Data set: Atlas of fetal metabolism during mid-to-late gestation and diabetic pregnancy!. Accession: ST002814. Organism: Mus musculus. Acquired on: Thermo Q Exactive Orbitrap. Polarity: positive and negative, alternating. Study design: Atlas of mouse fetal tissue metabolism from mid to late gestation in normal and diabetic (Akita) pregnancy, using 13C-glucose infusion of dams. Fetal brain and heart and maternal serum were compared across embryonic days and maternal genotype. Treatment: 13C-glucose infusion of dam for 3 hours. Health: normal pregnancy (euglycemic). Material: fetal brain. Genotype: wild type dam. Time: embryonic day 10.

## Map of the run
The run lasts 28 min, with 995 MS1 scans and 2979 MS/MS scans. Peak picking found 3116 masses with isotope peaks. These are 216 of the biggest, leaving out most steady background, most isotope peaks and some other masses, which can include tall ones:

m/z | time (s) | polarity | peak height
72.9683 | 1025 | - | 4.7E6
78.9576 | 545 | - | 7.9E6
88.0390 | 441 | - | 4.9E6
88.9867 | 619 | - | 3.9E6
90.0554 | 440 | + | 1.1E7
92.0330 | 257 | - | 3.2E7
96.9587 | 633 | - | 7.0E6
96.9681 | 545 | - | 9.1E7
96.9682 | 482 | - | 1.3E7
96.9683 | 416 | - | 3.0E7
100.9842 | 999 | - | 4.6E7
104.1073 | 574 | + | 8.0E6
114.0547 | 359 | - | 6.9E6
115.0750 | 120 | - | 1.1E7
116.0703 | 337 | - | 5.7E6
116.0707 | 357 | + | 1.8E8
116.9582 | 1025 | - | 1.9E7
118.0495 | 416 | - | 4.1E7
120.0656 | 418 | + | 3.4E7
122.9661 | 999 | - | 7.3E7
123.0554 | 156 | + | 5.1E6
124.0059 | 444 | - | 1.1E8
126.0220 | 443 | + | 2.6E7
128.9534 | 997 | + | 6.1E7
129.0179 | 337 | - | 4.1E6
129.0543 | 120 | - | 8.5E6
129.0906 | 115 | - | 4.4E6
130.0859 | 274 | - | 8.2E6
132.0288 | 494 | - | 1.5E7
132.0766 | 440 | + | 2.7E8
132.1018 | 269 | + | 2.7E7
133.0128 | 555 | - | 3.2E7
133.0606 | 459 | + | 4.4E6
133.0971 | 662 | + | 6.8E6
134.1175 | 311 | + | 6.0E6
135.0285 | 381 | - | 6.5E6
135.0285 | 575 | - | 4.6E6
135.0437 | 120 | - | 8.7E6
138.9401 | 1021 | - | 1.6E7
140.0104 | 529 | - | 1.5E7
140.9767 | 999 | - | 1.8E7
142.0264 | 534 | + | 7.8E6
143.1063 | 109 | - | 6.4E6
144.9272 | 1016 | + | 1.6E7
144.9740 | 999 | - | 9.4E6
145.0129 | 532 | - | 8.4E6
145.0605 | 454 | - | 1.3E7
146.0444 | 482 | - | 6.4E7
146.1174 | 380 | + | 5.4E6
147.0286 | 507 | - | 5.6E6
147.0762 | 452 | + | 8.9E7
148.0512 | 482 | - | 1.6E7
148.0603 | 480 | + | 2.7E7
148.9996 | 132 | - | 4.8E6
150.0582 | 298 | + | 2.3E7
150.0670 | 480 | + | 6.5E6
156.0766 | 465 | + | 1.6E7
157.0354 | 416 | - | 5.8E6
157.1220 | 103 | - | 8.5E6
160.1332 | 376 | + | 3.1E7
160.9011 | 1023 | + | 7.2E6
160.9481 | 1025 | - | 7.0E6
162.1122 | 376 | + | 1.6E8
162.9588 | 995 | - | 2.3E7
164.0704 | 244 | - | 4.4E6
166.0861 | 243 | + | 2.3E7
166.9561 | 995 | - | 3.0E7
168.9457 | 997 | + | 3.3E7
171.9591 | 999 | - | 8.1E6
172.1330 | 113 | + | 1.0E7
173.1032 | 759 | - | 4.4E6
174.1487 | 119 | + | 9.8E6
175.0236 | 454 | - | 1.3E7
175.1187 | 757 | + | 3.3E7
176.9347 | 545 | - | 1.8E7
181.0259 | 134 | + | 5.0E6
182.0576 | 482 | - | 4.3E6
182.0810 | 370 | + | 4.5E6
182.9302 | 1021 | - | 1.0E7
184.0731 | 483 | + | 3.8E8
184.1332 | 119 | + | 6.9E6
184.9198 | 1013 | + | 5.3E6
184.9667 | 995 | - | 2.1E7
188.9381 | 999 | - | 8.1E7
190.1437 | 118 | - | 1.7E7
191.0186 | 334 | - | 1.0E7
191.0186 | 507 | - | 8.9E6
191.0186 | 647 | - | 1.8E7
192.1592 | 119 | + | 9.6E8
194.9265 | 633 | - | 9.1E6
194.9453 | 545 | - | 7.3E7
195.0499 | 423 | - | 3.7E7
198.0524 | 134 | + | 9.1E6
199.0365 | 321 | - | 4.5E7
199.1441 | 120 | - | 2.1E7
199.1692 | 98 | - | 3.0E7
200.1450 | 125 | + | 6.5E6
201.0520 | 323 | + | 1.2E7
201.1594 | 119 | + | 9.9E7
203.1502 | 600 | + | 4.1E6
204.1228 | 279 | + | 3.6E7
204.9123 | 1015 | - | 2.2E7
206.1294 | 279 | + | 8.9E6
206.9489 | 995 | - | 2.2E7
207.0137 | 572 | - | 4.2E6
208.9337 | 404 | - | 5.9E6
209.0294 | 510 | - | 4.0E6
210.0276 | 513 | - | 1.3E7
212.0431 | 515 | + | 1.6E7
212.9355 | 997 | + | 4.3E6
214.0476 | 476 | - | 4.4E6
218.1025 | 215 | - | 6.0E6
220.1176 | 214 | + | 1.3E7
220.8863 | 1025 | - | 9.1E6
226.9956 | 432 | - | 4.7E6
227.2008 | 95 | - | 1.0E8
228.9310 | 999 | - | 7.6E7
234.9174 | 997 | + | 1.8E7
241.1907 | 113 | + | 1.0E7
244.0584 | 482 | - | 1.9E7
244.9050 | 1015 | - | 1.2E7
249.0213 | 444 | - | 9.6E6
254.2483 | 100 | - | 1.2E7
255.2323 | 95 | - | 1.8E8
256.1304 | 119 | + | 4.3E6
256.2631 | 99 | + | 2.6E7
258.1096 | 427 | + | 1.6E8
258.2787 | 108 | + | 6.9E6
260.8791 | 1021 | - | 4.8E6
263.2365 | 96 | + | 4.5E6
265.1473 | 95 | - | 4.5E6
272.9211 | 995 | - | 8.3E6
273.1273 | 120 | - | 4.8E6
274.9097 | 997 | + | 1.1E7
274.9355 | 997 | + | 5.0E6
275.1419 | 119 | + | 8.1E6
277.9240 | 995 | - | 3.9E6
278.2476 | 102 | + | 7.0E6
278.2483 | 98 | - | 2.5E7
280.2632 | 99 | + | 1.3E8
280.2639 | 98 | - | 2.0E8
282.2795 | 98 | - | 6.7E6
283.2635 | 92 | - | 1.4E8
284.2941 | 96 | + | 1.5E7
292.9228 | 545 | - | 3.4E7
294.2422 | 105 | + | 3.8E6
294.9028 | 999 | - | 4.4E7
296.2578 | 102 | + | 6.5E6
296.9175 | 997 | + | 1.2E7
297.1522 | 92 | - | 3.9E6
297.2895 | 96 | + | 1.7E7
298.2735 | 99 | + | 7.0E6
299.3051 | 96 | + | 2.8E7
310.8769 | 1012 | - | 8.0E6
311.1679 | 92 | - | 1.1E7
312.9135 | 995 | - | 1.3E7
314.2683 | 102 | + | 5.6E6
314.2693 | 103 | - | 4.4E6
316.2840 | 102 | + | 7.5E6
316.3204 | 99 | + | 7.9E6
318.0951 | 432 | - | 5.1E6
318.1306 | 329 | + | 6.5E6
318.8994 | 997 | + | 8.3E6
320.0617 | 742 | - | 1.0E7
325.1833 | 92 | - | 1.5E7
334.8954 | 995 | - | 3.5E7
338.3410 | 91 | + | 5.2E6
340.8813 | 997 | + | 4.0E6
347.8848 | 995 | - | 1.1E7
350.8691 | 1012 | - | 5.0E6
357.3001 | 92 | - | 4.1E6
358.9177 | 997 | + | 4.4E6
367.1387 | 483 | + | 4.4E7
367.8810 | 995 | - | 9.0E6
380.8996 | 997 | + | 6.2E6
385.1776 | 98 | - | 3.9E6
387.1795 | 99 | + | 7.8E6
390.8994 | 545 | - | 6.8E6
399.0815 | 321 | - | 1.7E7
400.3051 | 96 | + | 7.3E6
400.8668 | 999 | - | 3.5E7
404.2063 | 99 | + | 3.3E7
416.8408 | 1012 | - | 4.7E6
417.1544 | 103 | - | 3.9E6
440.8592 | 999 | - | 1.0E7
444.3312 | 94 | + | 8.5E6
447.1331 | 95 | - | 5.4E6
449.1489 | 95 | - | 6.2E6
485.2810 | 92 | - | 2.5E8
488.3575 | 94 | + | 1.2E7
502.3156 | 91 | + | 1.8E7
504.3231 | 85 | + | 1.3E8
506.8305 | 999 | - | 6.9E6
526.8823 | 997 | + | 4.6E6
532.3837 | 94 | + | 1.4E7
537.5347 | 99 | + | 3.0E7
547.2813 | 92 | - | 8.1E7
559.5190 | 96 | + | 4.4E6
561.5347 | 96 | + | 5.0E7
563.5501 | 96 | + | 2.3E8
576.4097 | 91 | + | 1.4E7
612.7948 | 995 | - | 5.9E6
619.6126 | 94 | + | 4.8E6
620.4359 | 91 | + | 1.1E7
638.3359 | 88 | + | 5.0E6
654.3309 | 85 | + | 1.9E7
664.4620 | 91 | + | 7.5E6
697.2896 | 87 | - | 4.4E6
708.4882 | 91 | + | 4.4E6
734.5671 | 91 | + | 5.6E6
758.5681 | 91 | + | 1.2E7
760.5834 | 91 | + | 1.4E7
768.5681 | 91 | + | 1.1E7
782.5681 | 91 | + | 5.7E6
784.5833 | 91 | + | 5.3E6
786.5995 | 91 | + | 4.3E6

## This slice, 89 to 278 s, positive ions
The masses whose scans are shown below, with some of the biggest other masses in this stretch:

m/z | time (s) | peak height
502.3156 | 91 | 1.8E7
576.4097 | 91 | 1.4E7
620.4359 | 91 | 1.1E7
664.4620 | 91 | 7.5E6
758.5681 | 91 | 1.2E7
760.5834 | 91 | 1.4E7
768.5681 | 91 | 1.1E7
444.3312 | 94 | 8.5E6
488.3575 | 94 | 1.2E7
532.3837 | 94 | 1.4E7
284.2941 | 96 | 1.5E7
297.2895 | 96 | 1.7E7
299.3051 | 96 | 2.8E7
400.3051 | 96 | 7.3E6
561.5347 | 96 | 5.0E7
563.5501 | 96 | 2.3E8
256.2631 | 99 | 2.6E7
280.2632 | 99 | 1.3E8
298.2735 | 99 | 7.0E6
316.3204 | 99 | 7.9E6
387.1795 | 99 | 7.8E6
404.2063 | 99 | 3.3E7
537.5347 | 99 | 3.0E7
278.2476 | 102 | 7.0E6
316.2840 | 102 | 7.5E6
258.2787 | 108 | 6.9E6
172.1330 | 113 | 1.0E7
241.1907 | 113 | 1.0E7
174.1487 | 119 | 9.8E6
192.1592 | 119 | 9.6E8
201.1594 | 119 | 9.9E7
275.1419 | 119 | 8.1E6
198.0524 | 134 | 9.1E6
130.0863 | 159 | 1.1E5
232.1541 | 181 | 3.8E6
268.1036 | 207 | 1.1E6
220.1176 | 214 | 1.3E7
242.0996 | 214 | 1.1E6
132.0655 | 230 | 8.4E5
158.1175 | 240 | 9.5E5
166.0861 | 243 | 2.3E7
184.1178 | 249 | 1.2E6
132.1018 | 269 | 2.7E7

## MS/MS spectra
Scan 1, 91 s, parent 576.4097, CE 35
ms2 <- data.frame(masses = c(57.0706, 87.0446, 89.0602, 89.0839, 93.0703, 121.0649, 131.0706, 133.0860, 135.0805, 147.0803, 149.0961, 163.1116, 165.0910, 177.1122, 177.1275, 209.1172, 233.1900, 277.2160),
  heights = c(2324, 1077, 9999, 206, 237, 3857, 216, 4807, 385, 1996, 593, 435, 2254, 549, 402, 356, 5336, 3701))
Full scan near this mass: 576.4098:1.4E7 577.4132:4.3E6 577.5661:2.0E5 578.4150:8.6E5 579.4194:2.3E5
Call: Tentatively Anapoe-X-114, CC(C)(C)CC(C)(C)c1ccc(OCCOCCOCCOCCOCCOCCOCCOCCO)cc1 (C30H54O9, [M+NH4]+).
Ranked candidates for C30H54O9 [M+NH4]+:
Anapoe-X-114, CC(C)(C)CC(C)(C)c1ccc(OCCOCCOCCOCCOCCOCCOCCOCCO)cc1 0.52
CCCCCCCCc1ccc(OCCOCCOCCOCCOCCOCCOCCOCCO)cc1 0.11
something else 0.37
Fragment ions:
57.0706 C4H9+
87.0446 C4H7O2+
89.0602 C4H9O2+
121.0649 C8H9O+
133.0860 C6H13O3+
147.0803 C10H11O+
149.0961 C10H13O+
163.1116 C11H15O+
165.0910 C10H13O2+
177.1122 C8H17O4+
177.1275 C12H17O+
233.1900 C16H25O+
277.2160 C18H29O2+

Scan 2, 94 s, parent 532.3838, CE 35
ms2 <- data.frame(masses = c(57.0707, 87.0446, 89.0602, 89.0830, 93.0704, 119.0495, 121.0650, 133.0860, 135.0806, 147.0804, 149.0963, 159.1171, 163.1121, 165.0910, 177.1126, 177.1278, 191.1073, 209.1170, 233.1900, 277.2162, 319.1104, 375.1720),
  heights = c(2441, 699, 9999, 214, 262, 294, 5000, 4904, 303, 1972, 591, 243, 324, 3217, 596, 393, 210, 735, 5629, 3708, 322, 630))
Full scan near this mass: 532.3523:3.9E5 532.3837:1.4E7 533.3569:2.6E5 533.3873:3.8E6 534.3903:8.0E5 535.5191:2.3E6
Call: [M+NH4]+ of C28H50O8, probably CC(C)(C)CC(C)(C)c1ccc(OCCOCCOCCOCCOCCOCCOCCO)cc1. Likely class: Benzene and substituted derivatives.
Ranked candidates for C28H50O8 [M+NH4]+:
CC(C)(C)CC(C)(C)c1ccc(OCCOCCOCCOCCOCCOCCOCCO)cc1 0.78
something else 0.22
Fragment ions:
57.0707 C4H9+ (piece *C(C)(C)C)
87.0446 C4H7O2+
121.0650 C8H9O+
147.0804 C10H11O+
149.0963 C10H13O+
165.0910 C10H13O2+
209.1170 C12H17O3+
233.1900 C16H25O+ (piece *CCOc1ccc(C(C)(C)CC(C)(C)C)cc1)
277.2162 C18H29O2+ (piece *CCOCCOc1ccc(C(C)(C)CC(C)(C)C)cc1)

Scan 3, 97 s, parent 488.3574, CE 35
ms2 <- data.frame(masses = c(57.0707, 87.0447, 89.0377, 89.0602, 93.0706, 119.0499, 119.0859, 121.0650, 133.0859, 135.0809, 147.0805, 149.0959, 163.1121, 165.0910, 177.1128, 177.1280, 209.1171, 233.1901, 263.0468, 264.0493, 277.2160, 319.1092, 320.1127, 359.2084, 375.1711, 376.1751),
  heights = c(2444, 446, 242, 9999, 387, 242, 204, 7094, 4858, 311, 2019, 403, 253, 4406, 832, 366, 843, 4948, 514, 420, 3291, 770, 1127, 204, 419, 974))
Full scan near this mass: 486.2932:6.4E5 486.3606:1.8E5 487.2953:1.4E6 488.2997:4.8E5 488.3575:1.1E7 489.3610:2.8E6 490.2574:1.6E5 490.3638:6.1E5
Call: [M+NH4]+ of C26H46O7, probably CC(C)(C)CC(C)(C)c1ccc(OCCOCCOCCOCCOCCOCCO)cc1.
Ranked candidates for C26H46O7 [M+NH4]+:
CC(C)(C)CC(C)(C)c1ccc(OCCOCCOCCOCCOCCOCCO)cc1 0.76
something else 0.24
Fragment ions:
57.0707 C4H9+ (piece *C(C)(C)C)
87.0447 C4H7O2+
121.0650 C8H9O+
147.0805 C10H11O+
149.0959 C10H13O+
165.0910 C10H13O2+
209.1171 C12H17O3+
233.1901 C16H25O+ (piece *CCOc1ccc(C(C)(C)CC(C)(C)C)cc1)

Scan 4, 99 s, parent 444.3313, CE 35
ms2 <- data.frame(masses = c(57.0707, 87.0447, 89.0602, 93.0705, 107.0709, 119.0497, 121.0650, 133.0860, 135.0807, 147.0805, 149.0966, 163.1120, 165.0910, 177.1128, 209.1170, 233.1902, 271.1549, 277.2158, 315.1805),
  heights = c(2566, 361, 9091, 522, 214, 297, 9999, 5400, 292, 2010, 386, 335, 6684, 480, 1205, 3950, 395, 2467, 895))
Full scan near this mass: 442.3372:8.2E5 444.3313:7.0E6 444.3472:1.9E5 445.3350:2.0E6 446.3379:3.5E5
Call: [M+NH4]+ of C24H42O6, probably CC(C)(C)CC(C)(C)c1ccc(OCCOCCOCCOCCOCCO)cc1. Likely class: Benzene and substituted derivatives.
Ranked candidates for C24H42O6 [M+NH4]+:
CC(C)(C)CC(C)(C)c1ccc(OCCOCCOCCOCCOCCO)cc1 0.75
something else 0.25
Fragment ions:
57.0707 C4H9+ (piece *C(C)(C)C)
93.0705 C7H9+
121.0650 C8H9O+
147.0805 C10H11O+
165.0910 C10H13O2+
209.1170 C12H17O3+
233.1902 C16H25O+ (piece *CCOc1ccc(C(C)(C)CC(C)(C)C)cc1)
315.1805 C16H27O6+ (piece *c1ccc(OCCOCCOCCOCCOCCO)cc1)

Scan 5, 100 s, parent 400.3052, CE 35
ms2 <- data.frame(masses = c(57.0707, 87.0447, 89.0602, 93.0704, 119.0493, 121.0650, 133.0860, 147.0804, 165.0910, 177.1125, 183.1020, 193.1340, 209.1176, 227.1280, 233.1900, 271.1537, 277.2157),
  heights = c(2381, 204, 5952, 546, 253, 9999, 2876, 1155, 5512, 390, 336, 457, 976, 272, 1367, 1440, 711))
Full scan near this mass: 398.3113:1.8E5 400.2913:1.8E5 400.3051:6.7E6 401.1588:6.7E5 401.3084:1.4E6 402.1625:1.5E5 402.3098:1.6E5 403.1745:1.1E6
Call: [M+NH4]+ of C22H38O5, probably Triton X-45(n=4), CC(C)(C)CC(C)(C)c1ccc(OCCOCCOCCOCCO)cc1.
Ranked candidates for C22H38O5 [M+NH4]+:
Triton X-45(n=4), CC(C)(C)CC(C)(C)c1ccc(OCCOCCOCCOCCO)cc1 0.78
something else 0.22
Fragment ions:
57.0707 C4H9+ (piece *C(C)(C)C)
93.0704 C7H9+
121.0650 C8H9O+
147.0804 C10H11O+
165.0910 C10H13O2+
209.1176 C12H17O3+
271.1537 C14H23O5+ (piece *c1ccc(OCCOCCOCCOCCO)cc1)

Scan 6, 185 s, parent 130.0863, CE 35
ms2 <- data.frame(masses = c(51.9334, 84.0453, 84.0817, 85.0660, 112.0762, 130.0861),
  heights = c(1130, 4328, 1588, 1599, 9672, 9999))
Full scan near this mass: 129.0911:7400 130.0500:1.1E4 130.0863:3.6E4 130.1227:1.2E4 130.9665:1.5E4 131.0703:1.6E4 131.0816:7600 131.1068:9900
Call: Likely formula C6H11NO2 ([M+H]+, ion C6H12NO2+).
Ranked candidates for C6H11NO2 [M+H]+:
3-(hydroxymethyl)-4-methylpyrrolidin-2-one, CC1CNC(=O)C1CO 0.21
4-hydroxy-3,5-dimethylpyrrolidin-2-one, CC1NC(=O)C(C)C1O 0.05
1-Ethyl-5-hydroxypyrrolidin-2-one, CCN1C(=O)CCC1O 0.05
something else 0.69
Fragment ions:
84.0453 C4H6NO+ (loss of C2H6O)
84.0817 C5H10N+ (loss of CH2O2)
112.0762 C6H10NO+ (loss of H2O)
130.0861 C6H12NO2+ precursor

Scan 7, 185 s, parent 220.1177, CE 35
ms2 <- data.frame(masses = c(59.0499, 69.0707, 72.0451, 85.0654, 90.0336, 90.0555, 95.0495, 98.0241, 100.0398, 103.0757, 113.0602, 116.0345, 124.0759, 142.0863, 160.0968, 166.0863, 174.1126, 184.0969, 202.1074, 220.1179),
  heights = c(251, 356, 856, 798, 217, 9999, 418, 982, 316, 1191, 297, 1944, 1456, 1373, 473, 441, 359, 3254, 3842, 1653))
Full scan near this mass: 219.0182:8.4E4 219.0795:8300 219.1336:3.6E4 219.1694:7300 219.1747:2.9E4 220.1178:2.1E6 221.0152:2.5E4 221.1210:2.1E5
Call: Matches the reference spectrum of pantothenic acid. Formula C9H17NO5, ion [M+H]+, structure CC(C)(CO)C(O)C(=O)NCCC(=O)O.
Fragment ions:
59.0499 C3H7O+
69.0707 C5H9+
72.0451 C3H6NO+
85.0654 C5H9O+
90.0555 C3H8NO2+
95.0495 C6H7O+
98.0241 C4H4NO2+
100.0398 C4H6NO2+
103.0757 C5H11O2+ (piece *C(O)C(C)(C)CO)
113.0602 C6H9O2+
116.0345 C4H6NO3+ (piece *C(=O)NCCC(=O)O)
124.0759 C7H10NO+
142.0863 C7H12NO2+ (loss of C2H6O3)
160.0968 C7H14NO3+ (piece *CNC(=O)C(O)C(C)(C)CO)
166.0863 C9H12NO2+ (loss of 3 H2O)
174.1126 C8H16NO3+ (loss of CH2O2)
184.0969 C9H14NO3+ (loss of 2 H2O)
202.1074 C9H16NO4+ (loss of H2O)
220.1179 C9H18NO5+ precursor

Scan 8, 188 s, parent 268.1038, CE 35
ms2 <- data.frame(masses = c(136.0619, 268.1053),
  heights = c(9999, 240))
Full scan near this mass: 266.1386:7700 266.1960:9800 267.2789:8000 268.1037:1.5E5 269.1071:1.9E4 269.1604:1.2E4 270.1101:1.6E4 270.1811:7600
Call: Ion formula C10H14N5O4+; adduct and structure open.
Ranked candidates for C10H13N5O4 [M+H]+:
Adenosine, Nc1ncnc2c1ncn2C1OC(CO)C(O)C1O 0.27
2-(hydroxymethyl)-5-(2-imino-1H-purin-9-yl)oxolane-3,4-diol, N=c1nc2c(c[nH]1)ncn2C1OC(CO)C(O)C1O 0.05
2-(6-aminopurin-9-yl)-5-methoxyoxolane-3,4-diol, COC1OC(n2cnc3c(N)ncnc32)C(O)C1O 0.04
something else 0.64
Fragment ions:
136.0619 C5H6N5+
268.1053 C10H14N5O4+ precursor

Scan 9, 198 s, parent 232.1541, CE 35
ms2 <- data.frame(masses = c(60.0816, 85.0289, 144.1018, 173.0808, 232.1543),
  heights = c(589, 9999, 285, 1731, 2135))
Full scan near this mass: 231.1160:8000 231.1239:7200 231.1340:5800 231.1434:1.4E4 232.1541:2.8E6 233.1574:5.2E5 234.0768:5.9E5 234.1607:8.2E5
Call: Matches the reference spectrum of CAR 4:0: C11H22NO4, ion [M]+. Belongs to acylcarnitine.
Fragment ions:
60.0816 C3H10N+
85.0289 C4H5O2+
144.1018 C7H14NO2+ (loss of C4H8O2)
173.0808 C8H13O4+ (loss of C3H9N)
232.1543 C11H22NO4+ precursor

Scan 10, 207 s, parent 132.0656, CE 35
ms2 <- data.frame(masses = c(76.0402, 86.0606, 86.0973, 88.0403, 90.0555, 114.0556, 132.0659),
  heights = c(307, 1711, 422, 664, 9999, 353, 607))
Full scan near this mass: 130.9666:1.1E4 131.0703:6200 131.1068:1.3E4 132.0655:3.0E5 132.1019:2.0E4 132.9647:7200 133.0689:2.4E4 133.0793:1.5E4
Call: Likely formula C5H9NO3 ([M+H]+, ion C5H10NO3+). Likely class: Carboxylic acids and derivatives.
Ranked candidates for C5H9NO3 [M+H]+:
N-acetylalanine, CC(=O)NC(C)C(=O)O 0.37
something else 0.63
Fragment ions:
86.0606 C4H8NO+ (loss of CH2O2)
88.0403 C3H6NO2+ (loss of C2H4O)
90.0555 C3H8NO2+ (loss of C2H2O)
132.0659 C5H10NO3+ precursor

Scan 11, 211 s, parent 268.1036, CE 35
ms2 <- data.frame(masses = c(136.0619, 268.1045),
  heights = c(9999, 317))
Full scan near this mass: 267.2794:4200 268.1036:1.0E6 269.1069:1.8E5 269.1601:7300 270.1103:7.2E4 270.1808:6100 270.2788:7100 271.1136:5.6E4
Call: Ion formula C10H14N5O4+; adduct and structure open.
Ranked candidates for C10H13N5O4 [M+H]+:
Adenosine, Nc1ncnc2c1ncn2C1OC(CO)C(O)C1O 0.27
2-(hydroxymethyl)-5-(2-imino-1H-purin-9-yl)oxolane-3,4-diol, N=c1nc2c(c[nH]1)ncn2C1OC(CO)C(O)C1O 0.04
2-(6-aminopurin-9-yl)-5-methoxyoxolane-3,4-diol, COC1OC(n2cnc3c(N)ncnc32)C(O)C1O 0.04
something else 0.65
Fragment ions:
136.0619 C5H6N5+
268.1045 C10H14N5O4+ precursor

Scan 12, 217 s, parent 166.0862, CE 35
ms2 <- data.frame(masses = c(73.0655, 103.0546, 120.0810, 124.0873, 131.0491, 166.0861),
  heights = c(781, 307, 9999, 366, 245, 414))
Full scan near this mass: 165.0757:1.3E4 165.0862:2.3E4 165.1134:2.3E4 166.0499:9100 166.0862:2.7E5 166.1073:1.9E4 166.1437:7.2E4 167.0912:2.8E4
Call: [M+H]+ of C9H11NO2: Phenylalanine, NC(Cc1ccccc1)C(=O)O. Likely class: Carboxylic acids and derivatives.
Ranked candidates for C9H11NO2 [M+H]+:
Phenylalanine, NC(Cc1ccccc1)C(=O)O 0.92
something else 0.08
Fragment ions:
73.0655 C4H9O+ (loss of C5H3NO)
120.0810 C8H10N+ phenylalanine immonium
166.0861 C9H12NO2+ precursor

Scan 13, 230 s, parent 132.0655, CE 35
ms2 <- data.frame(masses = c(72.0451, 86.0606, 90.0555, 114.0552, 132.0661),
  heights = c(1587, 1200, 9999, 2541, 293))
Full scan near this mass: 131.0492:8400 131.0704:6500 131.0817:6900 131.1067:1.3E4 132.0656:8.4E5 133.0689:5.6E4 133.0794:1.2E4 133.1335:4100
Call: Likely formula C5H9NO3 ([M+H]+, ion C5H10NO3+). Likely class: Carboxylic acids and derivatives.
Ranked candidates for C5H9NO3 [M+H]+:
N-Acetyl-beta-alanine, CC(=O)NCCC(=O)O 0.43
N-acetylalanine, CC(=O)NC(C)C(=O)O 0.14
something else 0.43
Fragment ions:
72.0451 C3H6NO+ (loss of C2H4O2)
86.0606 C4H8NO+ (loss of CH2O2)
90.0555 C3H8NO2+ (loss of C2H2O)
114.0552 C5H8NO2+ (loss of H2O)
132.0661 C5H10NO3+ precursor

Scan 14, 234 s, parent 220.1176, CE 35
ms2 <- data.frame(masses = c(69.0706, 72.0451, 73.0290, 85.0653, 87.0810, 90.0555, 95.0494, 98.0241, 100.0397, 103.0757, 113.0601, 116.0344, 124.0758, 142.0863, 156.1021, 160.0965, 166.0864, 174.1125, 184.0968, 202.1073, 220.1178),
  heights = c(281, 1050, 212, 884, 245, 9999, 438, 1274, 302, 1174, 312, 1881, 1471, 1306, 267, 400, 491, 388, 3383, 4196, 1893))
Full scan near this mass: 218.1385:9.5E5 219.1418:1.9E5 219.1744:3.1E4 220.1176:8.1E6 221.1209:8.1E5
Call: [M+H]+, C9H17NO5, CC(C)(CO)C(O)C(=O)NCCC(=O)O, pantothenic acid [level 2] A positional isomer or stereoisomer could give the same spectrum. (Organic oxygen compounds / Organooxygen compounds).
Fragment ions:
69.0706 C5H9+
72.0451 C3H6NO+
73.0290 C3H5O2+
85.0653 C5H9O+
87.0810 C5H11O+
90.0555 C3H8NO2+
95.0494 C6H7O+
98.0241 C4H4NO2+
100.0397 C4H6NO2+
103.0757 C5H11O2+ (piece *C(O)C(C)(C)CO)
113.0601 C6H9O2+
116.0344 C4H6NO3+ (piece *C(=O)NCCC(=O)O)
124.0758 C7H10NO+
142.0863 C7H12NO2+ (loss of C2H6O3)
156.1021 C8H14NO2+ (loss of CH2O2 + H2O)
160.0965 C7H14NO3+ (piece *CNC(=O)C(O)C(C)(C)CO)
166.0864 C9H12NO2+ (loss of 3 H2O)
174.1125 C8H16NO3+ (loss of CH2O2)
184.0968 C9H14NO3+ (loss of 2 H2O)
202.1073 C9H16NO4+ (loss of H2O)
220.1178 C9H18NO5+ precursor

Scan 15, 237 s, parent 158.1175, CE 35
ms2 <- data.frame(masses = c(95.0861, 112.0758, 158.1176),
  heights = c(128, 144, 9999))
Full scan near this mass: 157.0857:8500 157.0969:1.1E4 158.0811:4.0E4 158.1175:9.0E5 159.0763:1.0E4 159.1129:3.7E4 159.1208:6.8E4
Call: Likely formula C8H15NO2 ([M+H]+, ion C8H16NO2+).
Ranked candidates for C8H15NO2 [M+H]+:
tranexamic acid, NCC1CCC(C(=O)O)CC1 0.07
7-methylazepane-2-carboxylic acid, CC1CCCCC(C(=O)O)N1 0.03
something else 0.90
Fragment ions:
95.0861 C7H11+ (loss of CH5NO2)
112.0758 C6H10NO+ (loss of C2H6O)
158.1176 C8H16NO2+ precursor

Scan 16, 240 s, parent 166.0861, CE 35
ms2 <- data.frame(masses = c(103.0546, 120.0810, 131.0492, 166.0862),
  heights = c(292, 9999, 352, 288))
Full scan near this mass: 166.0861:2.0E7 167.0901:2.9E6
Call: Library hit: Phenylalanine; C9H11NO2; [M+H]+; NC(Cc1ccccc1)C(=O)O. Class: Carboxylic acids and derivatives.
Fragment ions:
103.0546 C8H7+ (loss of CH5NO2)
120.0810 C8H10N+ (loss of CH2O2)
131.0492 C9H7O+ (loss of H2O + NH3)
166.0862 C9H12NO2+ precursor

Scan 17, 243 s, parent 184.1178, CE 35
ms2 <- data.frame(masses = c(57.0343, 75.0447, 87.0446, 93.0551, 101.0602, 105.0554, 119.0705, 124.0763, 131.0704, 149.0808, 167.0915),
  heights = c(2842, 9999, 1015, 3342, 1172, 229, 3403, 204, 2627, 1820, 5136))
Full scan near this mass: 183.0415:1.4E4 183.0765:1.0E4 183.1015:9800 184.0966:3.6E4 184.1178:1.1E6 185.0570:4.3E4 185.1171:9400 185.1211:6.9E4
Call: Likely formula C6H14O5 ([M+NH4]+, ion C6H18NO5+). Likely class: Glycerolipids.
Ranked candidates for C6H14O5 [M+NH4]+:
Diglycerol, OCC(O)COCC(O)CO 0.48
something else 0.52
Fragment ions:
57.0343 C3H5O+
75.0447 C3H7O2+
87.0446 C4H7O2+
93.0551 C3H9O3+ (loss of C3H9NO2)
101.0602 C5H9O2+
119.0705 C5H11O3+
131.0704 C6H11O3+ (loss of 2 H2O + NH3)
149.0808 C6H13O4+ (loss of H2O + NH3)
167.0915 C6H15O5+ (loss of NH3)

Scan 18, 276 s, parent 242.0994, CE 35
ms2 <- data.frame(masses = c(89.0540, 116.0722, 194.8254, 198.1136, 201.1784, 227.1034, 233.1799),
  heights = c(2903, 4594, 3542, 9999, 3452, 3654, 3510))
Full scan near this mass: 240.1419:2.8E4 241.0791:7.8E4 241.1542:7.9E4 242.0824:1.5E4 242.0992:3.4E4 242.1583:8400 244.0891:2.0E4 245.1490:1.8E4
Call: This mass peaks at the same time as that of scan 7, and the two masses fit one molecule, C9H17NO5, as [M+H]+ there and [M+Na]+ here. The ion is then C9H17NNaO5+.

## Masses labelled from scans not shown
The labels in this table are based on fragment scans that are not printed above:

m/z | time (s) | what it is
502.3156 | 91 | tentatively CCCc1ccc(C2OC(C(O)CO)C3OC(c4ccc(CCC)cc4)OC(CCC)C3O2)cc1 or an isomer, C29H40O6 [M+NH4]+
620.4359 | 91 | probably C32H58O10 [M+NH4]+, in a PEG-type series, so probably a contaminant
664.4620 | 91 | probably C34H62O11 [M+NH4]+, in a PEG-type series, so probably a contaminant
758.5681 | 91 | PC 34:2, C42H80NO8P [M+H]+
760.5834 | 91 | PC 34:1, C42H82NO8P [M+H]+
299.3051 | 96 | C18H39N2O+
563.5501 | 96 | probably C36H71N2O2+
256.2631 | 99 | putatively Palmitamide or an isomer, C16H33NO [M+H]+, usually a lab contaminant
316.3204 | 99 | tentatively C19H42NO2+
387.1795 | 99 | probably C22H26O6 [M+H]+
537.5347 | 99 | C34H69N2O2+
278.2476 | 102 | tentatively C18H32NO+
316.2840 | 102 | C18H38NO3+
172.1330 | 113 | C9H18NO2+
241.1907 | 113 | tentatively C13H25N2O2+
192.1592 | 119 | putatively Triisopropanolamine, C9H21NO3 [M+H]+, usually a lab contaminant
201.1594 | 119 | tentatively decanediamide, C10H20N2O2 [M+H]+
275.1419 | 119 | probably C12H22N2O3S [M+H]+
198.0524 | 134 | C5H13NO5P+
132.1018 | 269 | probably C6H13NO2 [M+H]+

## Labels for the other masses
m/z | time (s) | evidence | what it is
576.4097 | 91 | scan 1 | tentatively Anapoe-X-114, C30H54O9 [M+NH4]+, usually a lab contaminant
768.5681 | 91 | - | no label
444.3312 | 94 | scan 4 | likely CC(C)(C)CC(C)(C)c1ccc(OCCOCCOCCOCCOCCO)cc1, C24H42O6 [M+NH4]+, usually a lab contaminant
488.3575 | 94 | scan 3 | likely CC(C)(C)CC(C)(C)c1ccc(OCCOCCOCCOCCOCCOCCO)cc1, C26H46O7 [M+NH4]+, usually a lab contaminant
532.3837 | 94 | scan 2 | likely CC(C)(C)CC(C)(C)c1ccc(OCCOCCOCCOCCOCCOCCOCCO)cc1, C28H50O8 [M+NH4]+, usually a lab contaminant
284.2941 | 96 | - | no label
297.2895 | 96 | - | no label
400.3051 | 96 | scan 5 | likely Triton X-45(n=4), C22H38O5 [M+NH4]+, usually a lab contaminant
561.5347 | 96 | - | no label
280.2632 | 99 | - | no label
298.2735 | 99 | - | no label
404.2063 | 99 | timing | probably [M+NH4]+ of the molecule that gives 387.1795 (C22H26O6)
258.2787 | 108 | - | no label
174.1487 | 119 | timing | probably [M+H-H2O]+ of the molecule that gives 192.1592 (putatively Triisopropanolamine), usually a lab contaminant
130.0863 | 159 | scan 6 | probably C6H11NO2 [M+H]+
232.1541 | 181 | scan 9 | putatively CAR 4:0, C11H22NO4 [M]+
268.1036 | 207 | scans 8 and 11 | C10H14N5O4+
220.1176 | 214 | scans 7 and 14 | putatively pantothenic acid, C9H17NO5 [M+H]+
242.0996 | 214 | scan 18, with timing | probably [M+Na]+ of the molecule that gives 220.1176 (putatively pantothenic acid)
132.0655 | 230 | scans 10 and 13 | probably C5H9NO3 [M+H]+
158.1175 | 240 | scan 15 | probably C8H15NO2 [M+H]+
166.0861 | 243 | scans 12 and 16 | Phenylalanine, C9H11NO2 [M+H]+
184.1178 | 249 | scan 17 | probably C6H14O5 [M+NH4]+

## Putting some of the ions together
- At 99 s, 2 masses probably come from one molecule, C22H26O6: 387.1795 [M+H]+ and 404.2063 [M+NH4]+.
- At 119 s, 2 masses probably come from one molecule, putatively Triisopropanolamine (C9H21NO3), usually a lab contaminant: 192.1592 [M+H]+ and 174.1487 [M+H-H2O]+.
- At 214 s, 2 masses probably come from one molecule, putatively pantothenic acid (C9H17NO5): 220.1176 [M+H]+ and 242.0996 [M+Na]+.